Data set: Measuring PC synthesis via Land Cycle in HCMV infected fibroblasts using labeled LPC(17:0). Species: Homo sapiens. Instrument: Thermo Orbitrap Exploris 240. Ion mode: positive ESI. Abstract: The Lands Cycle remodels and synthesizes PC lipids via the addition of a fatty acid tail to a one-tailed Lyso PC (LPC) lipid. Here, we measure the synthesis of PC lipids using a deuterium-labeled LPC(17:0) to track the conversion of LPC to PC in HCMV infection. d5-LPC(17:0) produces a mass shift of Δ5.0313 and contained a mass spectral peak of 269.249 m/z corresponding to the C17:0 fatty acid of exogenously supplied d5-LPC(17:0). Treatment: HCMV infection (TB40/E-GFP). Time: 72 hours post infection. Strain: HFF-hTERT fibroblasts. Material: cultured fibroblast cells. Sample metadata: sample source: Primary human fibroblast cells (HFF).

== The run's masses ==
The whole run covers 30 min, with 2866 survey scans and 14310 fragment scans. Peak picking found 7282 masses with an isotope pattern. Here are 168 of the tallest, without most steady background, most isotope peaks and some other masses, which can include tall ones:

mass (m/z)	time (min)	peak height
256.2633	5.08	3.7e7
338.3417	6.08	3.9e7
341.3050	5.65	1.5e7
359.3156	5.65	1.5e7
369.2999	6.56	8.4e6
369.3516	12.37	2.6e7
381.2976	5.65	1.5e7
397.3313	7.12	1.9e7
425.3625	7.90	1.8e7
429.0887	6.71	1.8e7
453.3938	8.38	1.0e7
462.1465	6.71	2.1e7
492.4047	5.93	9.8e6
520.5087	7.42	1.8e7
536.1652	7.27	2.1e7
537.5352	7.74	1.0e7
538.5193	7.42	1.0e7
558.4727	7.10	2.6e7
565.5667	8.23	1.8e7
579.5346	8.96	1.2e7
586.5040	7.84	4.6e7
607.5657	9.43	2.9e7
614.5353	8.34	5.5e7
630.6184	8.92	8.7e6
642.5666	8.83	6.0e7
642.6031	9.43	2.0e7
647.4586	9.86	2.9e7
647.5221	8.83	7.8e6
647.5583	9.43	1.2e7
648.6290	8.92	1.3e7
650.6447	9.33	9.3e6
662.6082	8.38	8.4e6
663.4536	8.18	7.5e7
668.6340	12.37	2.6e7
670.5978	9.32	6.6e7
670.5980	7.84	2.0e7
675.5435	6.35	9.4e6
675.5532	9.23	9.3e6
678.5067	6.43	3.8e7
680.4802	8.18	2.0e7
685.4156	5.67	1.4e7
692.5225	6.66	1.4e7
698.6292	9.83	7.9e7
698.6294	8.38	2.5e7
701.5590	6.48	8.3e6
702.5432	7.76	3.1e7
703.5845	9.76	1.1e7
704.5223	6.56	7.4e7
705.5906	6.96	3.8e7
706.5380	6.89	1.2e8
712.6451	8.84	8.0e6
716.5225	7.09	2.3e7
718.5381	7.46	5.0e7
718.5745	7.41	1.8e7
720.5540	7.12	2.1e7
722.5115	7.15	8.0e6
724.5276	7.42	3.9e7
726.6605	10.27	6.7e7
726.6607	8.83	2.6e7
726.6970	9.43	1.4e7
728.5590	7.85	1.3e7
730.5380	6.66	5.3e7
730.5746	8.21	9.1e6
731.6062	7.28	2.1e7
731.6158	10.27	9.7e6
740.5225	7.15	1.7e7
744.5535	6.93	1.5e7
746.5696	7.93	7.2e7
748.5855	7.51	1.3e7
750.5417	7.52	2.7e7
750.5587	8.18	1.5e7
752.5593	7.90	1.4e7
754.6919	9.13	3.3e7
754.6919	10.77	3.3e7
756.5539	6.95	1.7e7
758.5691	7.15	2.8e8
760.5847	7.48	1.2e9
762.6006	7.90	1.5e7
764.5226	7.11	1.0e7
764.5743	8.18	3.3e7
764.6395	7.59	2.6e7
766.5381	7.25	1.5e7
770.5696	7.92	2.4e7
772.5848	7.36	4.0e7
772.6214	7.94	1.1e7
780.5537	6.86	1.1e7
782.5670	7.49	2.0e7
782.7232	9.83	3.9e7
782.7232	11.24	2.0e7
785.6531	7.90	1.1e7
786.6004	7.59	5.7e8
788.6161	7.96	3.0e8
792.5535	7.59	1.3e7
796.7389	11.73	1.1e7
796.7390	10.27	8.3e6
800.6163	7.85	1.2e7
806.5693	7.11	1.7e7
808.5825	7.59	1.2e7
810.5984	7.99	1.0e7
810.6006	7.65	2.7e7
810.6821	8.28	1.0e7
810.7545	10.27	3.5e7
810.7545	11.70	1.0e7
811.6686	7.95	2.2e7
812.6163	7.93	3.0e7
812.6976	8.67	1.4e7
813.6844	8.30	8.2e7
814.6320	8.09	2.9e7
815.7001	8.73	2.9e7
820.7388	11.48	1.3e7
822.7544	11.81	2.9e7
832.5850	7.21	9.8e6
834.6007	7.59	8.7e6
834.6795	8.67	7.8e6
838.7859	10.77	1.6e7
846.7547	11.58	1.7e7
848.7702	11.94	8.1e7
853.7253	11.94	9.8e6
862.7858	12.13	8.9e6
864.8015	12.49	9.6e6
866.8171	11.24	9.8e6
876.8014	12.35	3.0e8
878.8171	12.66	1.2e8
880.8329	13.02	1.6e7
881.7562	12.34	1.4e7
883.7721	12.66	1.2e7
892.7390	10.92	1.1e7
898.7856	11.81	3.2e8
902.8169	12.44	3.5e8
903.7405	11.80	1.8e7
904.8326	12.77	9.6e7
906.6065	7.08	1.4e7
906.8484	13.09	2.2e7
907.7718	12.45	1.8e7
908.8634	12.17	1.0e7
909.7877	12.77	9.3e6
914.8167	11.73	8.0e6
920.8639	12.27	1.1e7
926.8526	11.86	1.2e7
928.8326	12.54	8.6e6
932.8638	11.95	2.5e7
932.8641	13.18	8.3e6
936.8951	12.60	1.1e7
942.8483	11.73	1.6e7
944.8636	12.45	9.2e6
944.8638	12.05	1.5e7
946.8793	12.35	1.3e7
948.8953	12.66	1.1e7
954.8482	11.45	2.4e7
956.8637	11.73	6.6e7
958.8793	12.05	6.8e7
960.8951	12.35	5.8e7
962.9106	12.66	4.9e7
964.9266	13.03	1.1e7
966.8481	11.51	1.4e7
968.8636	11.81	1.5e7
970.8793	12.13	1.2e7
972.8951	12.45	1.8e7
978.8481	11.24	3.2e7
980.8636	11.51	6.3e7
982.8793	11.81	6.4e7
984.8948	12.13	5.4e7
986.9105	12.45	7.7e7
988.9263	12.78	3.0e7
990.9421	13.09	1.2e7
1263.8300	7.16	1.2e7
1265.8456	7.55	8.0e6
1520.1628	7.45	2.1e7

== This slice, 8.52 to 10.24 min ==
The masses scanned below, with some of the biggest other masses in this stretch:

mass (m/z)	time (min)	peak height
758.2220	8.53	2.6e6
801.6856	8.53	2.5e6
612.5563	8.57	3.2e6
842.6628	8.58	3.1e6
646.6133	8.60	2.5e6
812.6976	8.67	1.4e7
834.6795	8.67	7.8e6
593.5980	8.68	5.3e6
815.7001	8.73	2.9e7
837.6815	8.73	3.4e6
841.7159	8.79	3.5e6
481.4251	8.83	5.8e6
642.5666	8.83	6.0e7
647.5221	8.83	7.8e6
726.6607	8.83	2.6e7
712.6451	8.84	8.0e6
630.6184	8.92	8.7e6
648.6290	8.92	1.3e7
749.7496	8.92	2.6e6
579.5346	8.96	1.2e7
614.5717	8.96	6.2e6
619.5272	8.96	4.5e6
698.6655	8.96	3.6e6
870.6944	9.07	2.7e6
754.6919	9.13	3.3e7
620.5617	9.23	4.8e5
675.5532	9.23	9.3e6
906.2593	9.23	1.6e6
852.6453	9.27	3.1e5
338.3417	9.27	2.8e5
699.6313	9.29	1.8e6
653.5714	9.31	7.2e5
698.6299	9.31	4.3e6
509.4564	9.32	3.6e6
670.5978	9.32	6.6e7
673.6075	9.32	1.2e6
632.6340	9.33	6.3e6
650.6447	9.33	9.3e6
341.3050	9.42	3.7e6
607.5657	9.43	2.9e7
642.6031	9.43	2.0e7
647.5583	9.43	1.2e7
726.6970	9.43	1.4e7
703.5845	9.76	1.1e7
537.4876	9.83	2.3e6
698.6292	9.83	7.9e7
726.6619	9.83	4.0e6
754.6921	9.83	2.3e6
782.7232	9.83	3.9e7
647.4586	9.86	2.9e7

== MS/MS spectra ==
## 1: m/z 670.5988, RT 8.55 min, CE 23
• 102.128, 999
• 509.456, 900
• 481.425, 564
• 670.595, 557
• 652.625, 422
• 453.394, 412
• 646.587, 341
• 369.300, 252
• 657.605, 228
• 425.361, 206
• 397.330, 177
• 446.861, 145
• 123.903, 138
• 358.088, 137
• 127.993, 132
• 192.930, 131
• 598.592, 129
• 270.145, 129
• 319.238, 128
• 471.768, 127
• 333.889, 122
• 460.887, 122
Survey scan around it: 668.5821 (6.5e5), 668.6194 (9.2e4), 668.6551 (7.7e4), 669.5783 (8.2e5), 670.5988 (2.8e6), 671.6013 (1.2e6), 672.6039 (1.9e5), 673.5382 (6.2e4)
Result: The ion is C40H80NO6+. (p = 0.99). Likely class: Glycerolipids.
Peaks: m/z 369.300 C22H41O4+; m/z 397.330 C24H45O4+; m/z 425.361 C26H49O4+; m/z 453.394 C28H53O4+; m/z 481.425 C30H57O4+; m/z 509.456 C32H61O4+; m/z 670.595 precursor

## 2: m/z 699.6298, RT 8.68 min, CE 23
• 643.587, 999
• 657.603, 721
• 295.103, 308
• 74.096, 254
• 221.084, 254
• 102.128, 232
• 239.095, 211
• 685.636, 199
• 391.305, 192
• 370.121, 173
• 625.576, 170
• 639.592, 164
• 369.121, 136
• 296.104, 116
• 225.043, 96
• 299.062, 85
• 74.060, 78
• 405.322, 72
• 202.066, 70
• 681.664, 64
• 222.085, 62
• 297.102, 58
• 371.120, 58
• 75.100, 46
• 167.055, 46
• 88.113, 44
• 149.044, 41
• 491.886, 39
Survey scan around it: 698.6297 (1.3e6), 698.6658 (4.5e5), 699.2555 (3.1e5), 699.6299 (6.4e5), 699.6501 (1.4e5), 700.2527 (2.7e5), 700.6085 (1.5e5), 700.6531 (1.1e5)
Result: No confident formula. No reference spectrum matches. The spectrum may be mixed.

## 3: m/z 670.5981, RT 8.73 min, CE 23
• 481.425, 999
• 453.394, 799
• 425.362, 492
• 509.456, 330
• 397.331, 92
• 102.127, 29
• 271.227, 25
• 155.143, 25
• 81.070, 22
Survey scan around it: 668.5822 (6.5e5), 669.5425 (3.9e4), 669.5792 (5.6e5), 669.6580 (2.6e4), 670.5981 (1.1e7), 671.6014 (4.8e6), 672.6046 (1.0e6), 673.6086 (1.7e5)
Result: Likely formula C40H76O6 ([M+NH4]+, ion C40H80NO6+). (p = 0.94). Likely class: Glycerolipids.
Peaks: m/z 397.331 C24H45O4+; m/z 425.362 C26H49O4+; m/z 453.394 C28H53O4+; m/z 481.425 C30H57O4+; m/z 509.456 C32H61O4+

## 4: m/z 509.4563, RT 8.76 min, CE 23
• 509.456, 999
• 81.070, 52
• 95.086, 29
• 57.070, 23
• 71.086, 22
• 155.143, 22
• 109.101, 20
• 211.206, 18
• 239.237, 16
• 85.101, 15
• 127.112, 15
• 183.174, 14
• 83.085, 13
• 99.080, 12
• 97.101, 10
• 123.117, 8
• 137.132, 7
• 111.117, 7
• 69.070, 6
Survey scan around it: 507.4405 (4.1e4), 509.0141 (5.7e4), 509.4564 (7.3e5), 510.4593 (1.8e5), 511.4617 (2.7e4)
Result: Comes out with scan 3, whose fragments include this mass, so it may be a piece broken off in the ion source. Without that clue: The ion is C32H61O4+. May be an in-source fragment. (p = 0.99).
Peaks: m/z 57.070 C4H9+; m/z 69.070 C5H9+; m/z 71.086 C5H11+; m/z 81.070 C6H9+; m/z 83.085 C6H11+; m/z 85.101 C6H13+; m/z 95.086 C7H11+; m/z 97.101 C7H13+; m/z 99.080 C6H11O+; m/z 109.101 C8H13+; m/z 111.117 C8H15+; m/z 123.117 C9H15+; m/z 127.112 C8H15O+; m/z 137.132 C10H17+; m/z 155.143 C10H19O+; m/z 183.174 C12H23O+; m/z 211.206 C14H27O+; m/z 239.237 C16H31O+; m/z 509.456 precursor

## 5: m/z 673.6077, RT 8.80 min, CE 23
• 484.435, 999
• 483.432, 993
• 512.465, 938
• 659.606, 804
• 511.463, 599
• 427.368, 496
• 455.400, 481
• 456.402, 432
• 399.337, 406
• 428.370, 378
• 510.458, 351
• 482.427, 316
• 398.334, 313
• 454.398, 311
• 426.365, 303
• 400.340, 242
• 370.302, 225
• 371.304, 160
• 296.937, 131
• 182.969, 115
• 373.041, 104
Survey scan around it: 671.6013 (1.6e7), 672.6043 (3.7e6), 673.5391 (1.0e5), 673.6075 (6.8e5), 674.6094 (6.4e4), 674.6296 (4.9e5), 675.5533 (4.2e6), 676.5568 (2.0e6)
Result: The ion is C39H81N2O6+. This ion alone may not settle the call.

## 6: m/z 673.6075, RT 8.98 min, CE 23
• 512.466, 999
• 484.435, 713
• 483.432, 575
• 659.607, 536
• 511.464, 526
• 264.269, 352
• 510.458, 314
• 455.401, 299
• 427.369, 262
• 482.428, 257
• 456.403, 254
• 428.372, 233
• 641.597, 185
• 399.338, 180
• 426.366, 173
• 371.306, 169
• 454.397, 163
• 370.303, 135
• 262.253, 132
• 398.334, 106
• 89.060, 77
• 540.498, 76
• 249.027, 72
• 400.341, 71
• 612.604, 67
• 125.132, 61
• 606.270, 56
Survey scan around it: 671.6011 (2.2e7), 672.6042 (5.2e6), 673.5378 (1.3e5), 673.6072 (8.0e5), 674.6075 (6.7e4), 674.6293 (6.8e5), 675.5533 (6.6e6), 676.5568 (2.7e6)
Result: Tentative composition C39H81N2O6+. This ion alone may not settle the call.

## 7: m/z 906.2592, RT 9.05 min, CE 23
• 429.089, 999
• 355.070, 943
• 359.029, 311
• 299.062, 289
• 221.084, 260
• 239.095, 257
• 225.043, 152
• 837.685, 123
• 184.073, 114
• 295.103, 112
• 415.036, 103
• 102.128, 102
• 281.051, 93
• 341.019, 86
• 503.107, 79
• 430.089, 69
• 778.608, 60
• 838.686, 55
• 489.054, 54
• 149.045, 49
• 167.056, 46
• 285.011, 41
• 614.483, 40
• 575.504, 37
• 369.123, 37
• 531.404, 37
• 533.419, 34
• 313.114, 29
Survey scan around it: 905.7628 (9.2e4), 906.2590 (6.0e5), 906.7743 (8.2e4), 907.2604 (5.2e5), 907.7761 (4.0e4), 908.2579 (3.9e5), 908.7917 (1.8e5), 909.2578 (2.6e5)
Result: Likely siloxane background ion. (p = 0.95)

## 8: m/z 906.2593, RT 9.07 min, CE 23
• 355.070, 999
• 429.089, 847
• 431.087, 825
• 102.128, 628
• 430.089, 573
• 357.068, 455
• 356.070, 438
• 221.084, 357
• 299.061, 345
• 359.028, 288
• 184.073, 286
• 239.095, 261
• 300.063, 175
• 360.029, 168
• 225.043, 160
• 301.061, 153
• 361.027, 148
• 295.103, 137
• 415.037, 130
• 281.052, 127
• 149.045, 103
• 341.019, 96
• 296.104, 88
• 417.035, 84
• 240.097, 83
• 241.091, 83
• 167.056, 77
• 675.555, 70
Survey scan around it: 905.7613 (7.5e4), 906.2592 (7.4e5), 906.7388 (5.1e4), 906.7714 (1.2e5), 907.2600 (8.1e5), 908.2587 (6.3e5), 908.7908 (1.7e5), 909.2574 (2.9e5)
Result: No confident formula. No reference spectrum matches.

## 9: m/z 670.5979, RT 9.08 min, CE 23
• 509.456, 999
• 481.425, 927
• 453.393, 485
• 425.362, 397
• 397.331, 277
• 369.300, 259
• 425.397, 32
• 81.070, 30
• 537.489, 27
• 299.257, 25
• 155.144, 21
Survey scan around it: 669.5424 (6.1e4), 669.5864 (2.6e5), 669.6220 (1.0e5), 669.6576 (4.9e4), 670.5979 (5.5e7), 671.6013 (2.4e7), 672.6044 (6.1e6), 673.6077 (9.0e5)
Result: Likely formula C40H76O6 ([M+NH4]+, ion C40H80NO6+). (p = 0.92). Likely class: Glycerolipids.
Peaks: m/z 369.300 C22H41O4+; m/z 397.331 C24H45O4+; m/z 425.362 C26H49O4+; m/z 453.393 C28H53O4+; m/z 481.425 C30H57O4+; m/z 509.456 C32H61O4+

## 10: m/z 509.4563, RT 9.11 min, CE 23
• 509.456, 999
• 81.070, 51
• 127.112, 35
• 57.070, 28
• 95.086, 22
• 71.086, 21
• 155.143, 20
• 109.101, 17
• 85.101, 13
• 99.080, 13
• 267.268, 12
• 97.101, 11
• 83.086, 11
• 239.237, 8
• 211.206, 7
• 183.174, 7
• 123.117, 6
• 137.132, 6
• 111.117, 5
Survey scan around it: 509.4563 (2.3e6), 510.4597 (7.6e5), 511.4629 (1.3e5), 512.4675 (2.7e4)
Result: This mass peaks at the same time as that of scan 3, which has this ion among its fragments, so it may be a piece formed before the scan. Without that clue: The ion is C32H61O4+. (p = 0.99). Likely class: Glycerolipids. May be an in-source fragment.
Peaks: m/z 57.070 C4H9+; m/z 71.086 C5H11+; m/z 81.070 C6H9+; m/z 83.086 C6H11+; m/z 85.101 C6H13+; m/z 95.086 C7H11+; m/z 97.101 C7H13+; m/z 99.080 C6H11O+; m/z 109.101 C8H13+; m/z 111.117 C8H15+; m/z 123.117 C9H15+; m/z 127.112 C8H15O+; m/z 137.132 C10H17+; m/z 155.143 C10H19O+; m/z 183.174 C12H23O+; m/z 211.206 C14H27O+; m/z 239.237 C16H31O+; m/z 267.268 C18H35O+; m/z 509.456 precursor

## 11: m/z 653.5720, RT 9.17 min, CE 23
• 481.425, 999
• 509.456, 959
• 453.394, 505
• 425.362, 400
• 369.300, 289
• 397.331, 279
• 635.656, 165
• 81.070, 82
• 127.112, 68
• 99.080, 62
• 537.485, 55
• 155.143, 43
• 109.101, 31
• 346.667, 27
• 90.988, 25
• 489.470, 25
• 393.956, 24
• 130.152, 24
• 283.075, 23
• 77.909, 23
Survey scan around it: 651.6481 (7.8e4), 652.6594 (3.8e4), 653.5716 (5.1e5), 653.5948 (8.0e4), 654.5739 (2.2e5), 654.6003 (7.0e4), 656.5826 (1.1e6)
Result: This mass peaks at the same time as that of scan 3, and the two masses fit one molecule, C40H76O6, as [M+NH4]+ there and [M+H]+ here. So this ion is probably C40H77O6+.
Peaks: m/z 81.070 C6H9+; m/z 99.080 C6H11O+; m/z 127.112 C8H15O+; m/z 155.143 C10H19O+; m/z 369.300 C22H41O4+; m/z 397.331 C24H45O4+; m/z 425.362 C26H49O4+; m/z 453.394 C28H53O4+; m/z 481.425 C30H57O4+; m/z 509.456 C32H61O4+

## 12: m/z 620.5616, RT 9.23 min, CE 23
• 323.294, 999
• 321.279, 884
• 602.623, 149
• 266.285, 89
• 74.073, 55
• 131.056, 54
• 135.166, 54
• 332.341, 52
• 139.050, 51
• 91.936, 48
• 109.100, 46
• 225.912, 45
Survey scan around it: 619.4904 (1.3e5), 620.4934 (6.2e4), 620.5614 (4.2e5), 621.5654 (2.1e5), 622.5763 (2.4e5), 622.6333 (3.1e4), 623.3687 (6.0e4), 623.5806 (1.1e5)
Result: Tentative composition C39H74NO4+. This ion alone may not settle the call. (p = 0.66).
Peaks: m/z 109.100 C8H13+; m/z 321.279 C21H37O2+; m/z 323.294 C21H39O2+

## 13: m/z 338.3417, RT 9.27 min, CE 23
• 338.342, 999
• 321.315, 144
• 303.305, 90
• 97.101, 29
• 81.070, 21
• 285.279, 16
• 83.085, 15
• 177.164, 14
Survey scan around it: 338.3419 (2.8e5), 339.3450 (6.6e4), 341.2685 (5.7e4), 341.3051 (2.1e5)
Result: The ion is C22H44NO+. May be an in-source fragment. (p = 1.00).
Peaks: m/z 81.070 C6H9+; m/z 83.085 C6H11+; m/z 97.101 C7H13+; m/z 177.164 C13H21+; m/z 303.305 C22H39+ (loss of H2O + NH3); m/z 321.315 C22H41O+ (loss of NH3); m/z 338.342 precursor

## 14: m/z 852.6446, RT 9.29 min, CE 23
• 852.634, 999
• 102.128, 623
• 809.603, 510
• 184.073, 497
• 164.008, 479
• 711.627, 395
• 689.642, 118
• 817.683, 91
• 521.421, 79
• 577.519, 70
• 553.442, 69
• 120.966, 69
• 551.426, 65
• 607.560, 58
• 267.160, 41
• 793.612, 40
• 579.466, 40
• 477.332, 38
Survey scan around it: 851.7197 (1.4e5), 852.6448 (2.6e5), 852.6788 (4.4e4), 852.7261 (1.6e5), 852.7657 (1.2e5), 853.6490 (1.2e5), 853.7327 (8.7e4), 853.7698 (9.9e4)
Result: The ion is C47H92NNaO8P+. (p = 0.90). Likely class: Glycerophospholipids.
Peaks: m/z 102.128 C6H16N+; m/z 164.008 C2H8NNaO4P+; m/z 477.332 C23H51NaO6P+; m/z 521.421 C32H57O5+; m/z 577.519 C37H69O4+; m/z 711.627 C45H84NaO4+; m/z 793.612 C47H86O7P+; m/z 809.603 C45H87NaO8P+ (loss of C2H5N)

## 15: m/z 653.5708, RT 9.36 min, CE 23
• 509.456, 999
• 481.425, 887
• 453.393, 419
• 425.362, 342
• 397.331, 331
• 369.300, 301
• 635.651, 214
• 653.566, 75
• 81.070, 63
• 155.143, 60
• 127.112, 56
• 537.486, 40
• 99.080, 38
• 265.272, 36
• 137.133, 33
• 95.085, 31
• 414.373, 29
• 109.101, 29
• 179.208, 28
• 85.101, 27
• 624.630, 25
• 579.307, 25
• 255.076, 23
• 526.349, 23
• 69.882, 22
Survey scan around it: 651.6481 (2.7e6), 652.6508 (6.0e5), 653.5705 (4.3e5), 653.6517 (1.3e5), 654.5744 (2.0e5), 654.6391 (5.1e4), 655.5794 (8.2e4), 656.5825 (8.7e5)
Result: This mass peaks at the same time as that of scan 3, and together they fit one molecule, C40H76O6, as [M+NH4]+ there and [M+H]+ here. The ion is then C40H77O6+.
Peaks: m/z 81.070 C6H9+; m/z 127.112 C8H15O+; m/z 155.143 C10H19O+; m/z 369.300 C22H41O4+; m/z 397.331 C24H45O4+; m/z 425.362 C26H49O4+; m/z 453.393 C28H53O4+; m/z 481.425 C30H57O4+; m/z 509.456 C32H61O4+; m/z 537.486 C34H65O4+; m/z 653.566 precursor

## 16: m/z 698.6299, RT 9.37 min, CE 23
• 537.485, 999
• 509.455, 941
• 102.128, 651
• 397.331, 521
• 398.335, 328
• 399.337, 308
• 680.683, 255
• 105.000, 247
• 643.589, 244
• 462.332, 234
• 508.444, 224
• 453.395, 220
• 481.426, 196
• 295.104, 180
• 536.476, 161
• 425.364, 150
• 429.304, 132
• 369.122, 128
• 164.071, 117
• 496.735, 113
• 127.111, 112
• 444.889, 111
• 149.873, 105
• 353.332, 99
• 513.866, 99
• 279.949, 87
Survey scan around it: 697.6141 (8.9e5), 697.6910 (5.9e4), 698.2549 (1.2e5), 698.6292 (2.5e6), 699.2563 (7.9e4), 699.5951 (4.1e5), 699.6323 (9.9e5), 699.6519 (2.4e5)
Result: Tentative composition C42H84NO6+.

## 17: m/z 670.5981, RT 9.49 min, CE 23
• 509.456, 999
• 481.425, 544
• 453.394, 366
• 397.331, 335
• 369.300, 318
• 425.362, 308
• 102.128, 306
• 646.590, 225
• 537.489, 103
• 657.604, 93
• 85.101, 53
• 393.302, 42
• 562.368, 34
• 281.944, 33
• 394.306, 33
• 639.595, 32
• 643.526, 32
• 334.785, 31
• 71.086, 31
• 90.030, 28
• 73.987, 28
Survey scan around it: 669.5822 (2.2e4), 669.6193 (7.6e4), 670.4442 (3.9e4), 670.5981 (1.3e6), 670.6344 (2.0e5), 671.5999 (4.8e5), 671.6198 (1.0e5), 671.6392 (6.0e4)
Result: The ion is C40H80NO6+. (p = 0.99). Likely class: Glycerolipids.
Peaks: m/z 85.101 C6H13+; m/z 369.300 C22H41O4+; m/z 397.331 C24H45O4+; m/z 425.362 C26H49O4+; m/z 453.394 C28H53O4+; m/z 481.425 C30H57O4+; m/z 509.456 C32H61O4+; m/z 537.489 C37H63NO+•

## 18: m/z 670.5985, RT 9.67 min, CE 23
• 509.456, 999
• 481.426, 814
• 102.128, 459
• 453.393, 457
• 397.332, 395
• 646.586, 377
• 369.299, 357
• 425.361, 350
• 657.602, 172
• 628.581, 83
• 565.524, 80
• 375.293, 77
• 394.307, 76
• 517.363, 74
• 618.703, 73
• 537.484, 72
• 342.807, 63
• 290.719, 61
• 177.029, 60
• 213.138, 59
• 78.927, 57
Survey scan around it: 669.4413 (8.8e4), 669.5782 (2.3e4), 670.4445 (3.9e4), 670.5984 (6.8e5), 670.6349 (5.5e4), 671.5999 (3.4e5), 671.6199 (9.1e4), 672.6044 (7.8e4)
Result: The ion is C40H80NO6+. (p = 0.99).
Peaks: m/z 369.299 C22H41O4+; m/z 397.332 C24H45O4+; m/z 425.361 C26H49O4+; m/z 453.393 C28H53O4+; m/z 481.426 C30H57O4+; m/z 509.456 C32H61O4+

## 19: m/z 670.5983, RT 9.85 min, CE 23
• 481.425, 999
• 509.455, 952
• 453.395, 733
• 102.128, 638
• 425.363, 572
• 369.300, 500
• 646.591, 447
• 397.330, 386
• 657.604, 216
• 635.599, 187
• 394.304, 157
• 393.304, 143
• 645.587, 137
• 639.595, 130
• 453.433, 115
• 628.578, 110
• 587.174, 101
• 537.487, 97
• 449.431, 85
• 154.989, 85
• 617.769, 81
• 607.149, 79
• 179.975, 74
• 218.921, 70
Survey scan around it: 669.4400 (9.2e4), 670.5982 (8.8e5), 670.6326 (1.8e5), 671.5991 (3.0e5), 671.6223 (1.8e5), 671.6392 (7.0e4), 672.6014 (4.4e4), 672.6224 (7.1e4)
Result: The ion is C40H80NO6+. (p = 0.99).
Peaks: m/z 369.300 C22H41O4+; m/z 425.363 C26H49O4+; m/z 453.395 C28H53O4+; m/z 481.425 C30H57O4+; m/z 509.455 C32H61O4+; m/z 537.487 C34H65O4+

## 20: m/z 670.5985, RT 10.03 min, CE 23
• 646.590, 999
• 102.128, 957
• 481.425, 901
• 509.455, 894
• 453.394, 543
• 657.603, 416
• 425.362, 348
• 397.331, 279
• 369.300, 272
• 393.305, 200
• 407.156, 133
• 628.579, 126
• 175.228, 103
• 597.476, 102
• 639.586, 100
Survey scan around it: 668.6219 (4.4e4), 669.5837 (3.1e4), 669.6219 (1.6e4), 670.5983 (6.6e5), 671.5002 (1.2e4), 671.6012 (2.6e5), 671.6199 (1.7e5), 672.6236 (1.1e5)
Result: The ion is C40H80NO6+. (p = 0.99).
Peaks: m/z 369.300 C22H41O4+; m/z 397.331 C24H45O4+; m/z 425.362 C26H49O4+; m/z 453.394 C28H53O4+; m/z 481.425 C30H57O4+; m/z 509.455 C32H61O4+

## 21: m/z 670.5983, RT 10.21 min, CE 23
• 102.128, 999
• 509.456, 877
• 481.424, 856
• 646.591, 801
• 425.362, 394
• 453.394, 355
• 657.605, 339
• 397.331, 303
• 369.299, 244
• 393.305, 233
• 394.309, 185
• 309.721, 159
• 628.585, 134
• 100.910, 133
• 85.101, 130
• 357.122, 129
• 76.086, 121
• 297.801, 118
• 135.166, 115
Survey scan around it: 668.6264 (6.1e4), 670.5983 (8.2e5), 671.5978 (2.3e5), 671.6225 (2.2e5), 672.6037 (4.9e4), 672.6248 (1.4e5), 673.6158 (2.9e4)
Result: The ion is C40H80NO6+. (p = 0.99).
Peaks: m/z 85.101 C6H13+; m/z 369.299 C22H41O4+; m/z 397.331 C24H45O4+; m/z 425.362 C26H49O4+; m/z 453.394 C28H53O4+; m/z 481.424 C30H57O4+; m/z 509.456 C32H61O4+

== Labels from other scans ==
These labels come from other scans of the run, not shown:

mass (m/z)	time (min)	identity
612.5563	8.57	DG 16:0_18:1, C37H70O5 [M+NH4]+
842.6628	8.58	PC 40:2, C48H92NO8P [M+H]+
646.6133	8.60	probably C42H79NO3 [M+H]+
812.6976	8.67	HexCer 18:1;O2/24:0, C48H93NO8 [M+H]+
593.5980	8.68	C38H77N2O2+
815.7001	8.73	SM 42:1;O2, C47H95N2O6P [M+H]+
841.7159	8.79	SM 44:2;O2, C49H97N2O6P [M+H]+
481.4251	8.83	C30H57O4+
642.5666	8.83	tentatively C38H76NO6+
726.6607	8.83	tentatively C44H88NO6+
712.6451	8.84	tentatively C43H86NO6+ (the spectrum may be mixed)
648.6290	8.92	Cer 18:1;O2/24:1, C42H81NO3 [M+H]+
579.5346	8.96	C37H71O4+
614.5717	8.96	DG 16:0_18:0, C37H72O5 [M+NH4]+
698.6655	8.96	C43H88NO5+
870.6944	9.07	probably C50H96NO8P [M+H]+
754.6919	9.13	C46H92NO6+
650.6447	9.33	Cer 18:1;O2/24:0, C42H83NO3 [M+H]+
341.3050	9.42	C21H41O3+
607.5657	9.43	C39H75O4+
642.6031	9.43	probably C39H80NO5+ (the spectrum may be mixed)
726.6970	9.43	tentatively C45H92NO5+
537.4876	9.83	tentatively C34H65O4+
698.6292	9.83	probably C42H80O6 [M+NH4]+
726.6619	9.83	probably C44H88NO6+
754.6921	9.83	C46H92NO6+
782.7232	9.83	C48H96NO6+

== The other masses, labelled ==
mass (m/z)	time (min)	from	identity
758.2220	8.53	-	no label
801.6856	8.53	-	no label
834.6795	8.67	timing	probably [M+Na]+ of the molecule that gives 812.6976 (HexCer 18:1;O2/24:0)
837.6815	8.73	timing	probably [M+Na]+ of the molecule that gives 815.7001 (SM 42:1;O2)
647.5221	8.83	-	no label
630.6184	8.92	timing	probably [M+H-H2O]+ of the molecule that gives 648.6290 (Cer 18:1;O2/24:1)
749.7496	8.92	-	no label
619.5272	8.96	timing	probably [M+Na]+ of the molecule that gives 614.5717 (DG 16:0_18:0)
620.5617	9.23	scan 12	tentatively C39H74NO4+
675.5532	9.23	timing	probably [M+Na]+ of the molecule that gives 670.5978 (C40H76O6)
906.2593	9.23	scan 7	probably a siloxane background ion
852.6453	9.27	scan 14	C47H92NNaO8P+
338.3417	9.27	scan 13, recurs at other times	C22H44NO+ (perhaps background, or a peak's tail)
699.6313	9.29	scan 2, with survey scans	probably an isotope peak of 698.6299
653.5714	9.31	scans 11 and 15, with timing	probably [M+H]+ of the molecule that gives 670.5978 (C40H76O6)
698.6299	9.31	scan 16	tentatively C42H84NO6+
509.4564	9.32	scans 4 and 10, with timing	C32H61O4+, probably an in-source fragment of the molecule that gives 670.5978 (C40H76O6)
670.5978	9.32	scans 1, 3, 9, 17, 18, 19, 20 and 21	probably C40H76O6 [M+NH4]+
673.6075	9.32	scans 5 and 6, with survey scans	probably an isotope peak of 670.5978, and not the ion that its scan alone suggests
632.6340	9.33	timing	probably [M+H-H2O]+ of the molecule that gives 650.6447 (Cer 18:1;O2/24:0)
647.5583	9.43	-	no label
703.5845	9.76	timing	probably [M+Na]+ of the molecule that gives 698.6292 (C42H80O6)
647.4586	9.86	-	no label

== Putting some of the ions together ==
- At 8.67 min, 2 masses probably come from one molecule, HexCer 18:1;O2/24:0 (C48H93NO8): 812.6976 [M+H]+ and 834.6795 [M+Na]+.
- At 8.73 min, 2 masses probably come from one molecule, SM 42:1;O2 (C47H95N2O6P): 815.7001 [M+H]+ and 837.6815 [M+Na]+.
- At 8.92 min, 2 masses probably come from one molecule, Cer 18:1;O2/24:1 (C42H81NO3): 648.6290 [M+H]+ and 630.6184 [M+H-H2O]+.
- At 8.96 min, 2 masses probably come from one molecule, DG 16:0_18:0 (C37H72O5): 614.5717 [M+NH4]+ and 619.5272 [M+Na]+.
- At 9.32 min, 4 masses probably come from one molecule, C40H76O6: 670.5978 [M+NH4]+, 653.5714 [M+H]+, 675.5532 [M+Na]+ and 509.4564 fragment.
- At 9.33 min, 2 masses probably come from one molecule, Cer 18:1;O2/24:0 (C42H83NO3): 650.6447 [M+H]+ and 632.6340 [M+H-H2O]+.
- At 9.83 min, 2 masses probably come from one molecule, C42H80O6: 698.6292 [M+NH4]+ and 703.5845 [M+Na]+.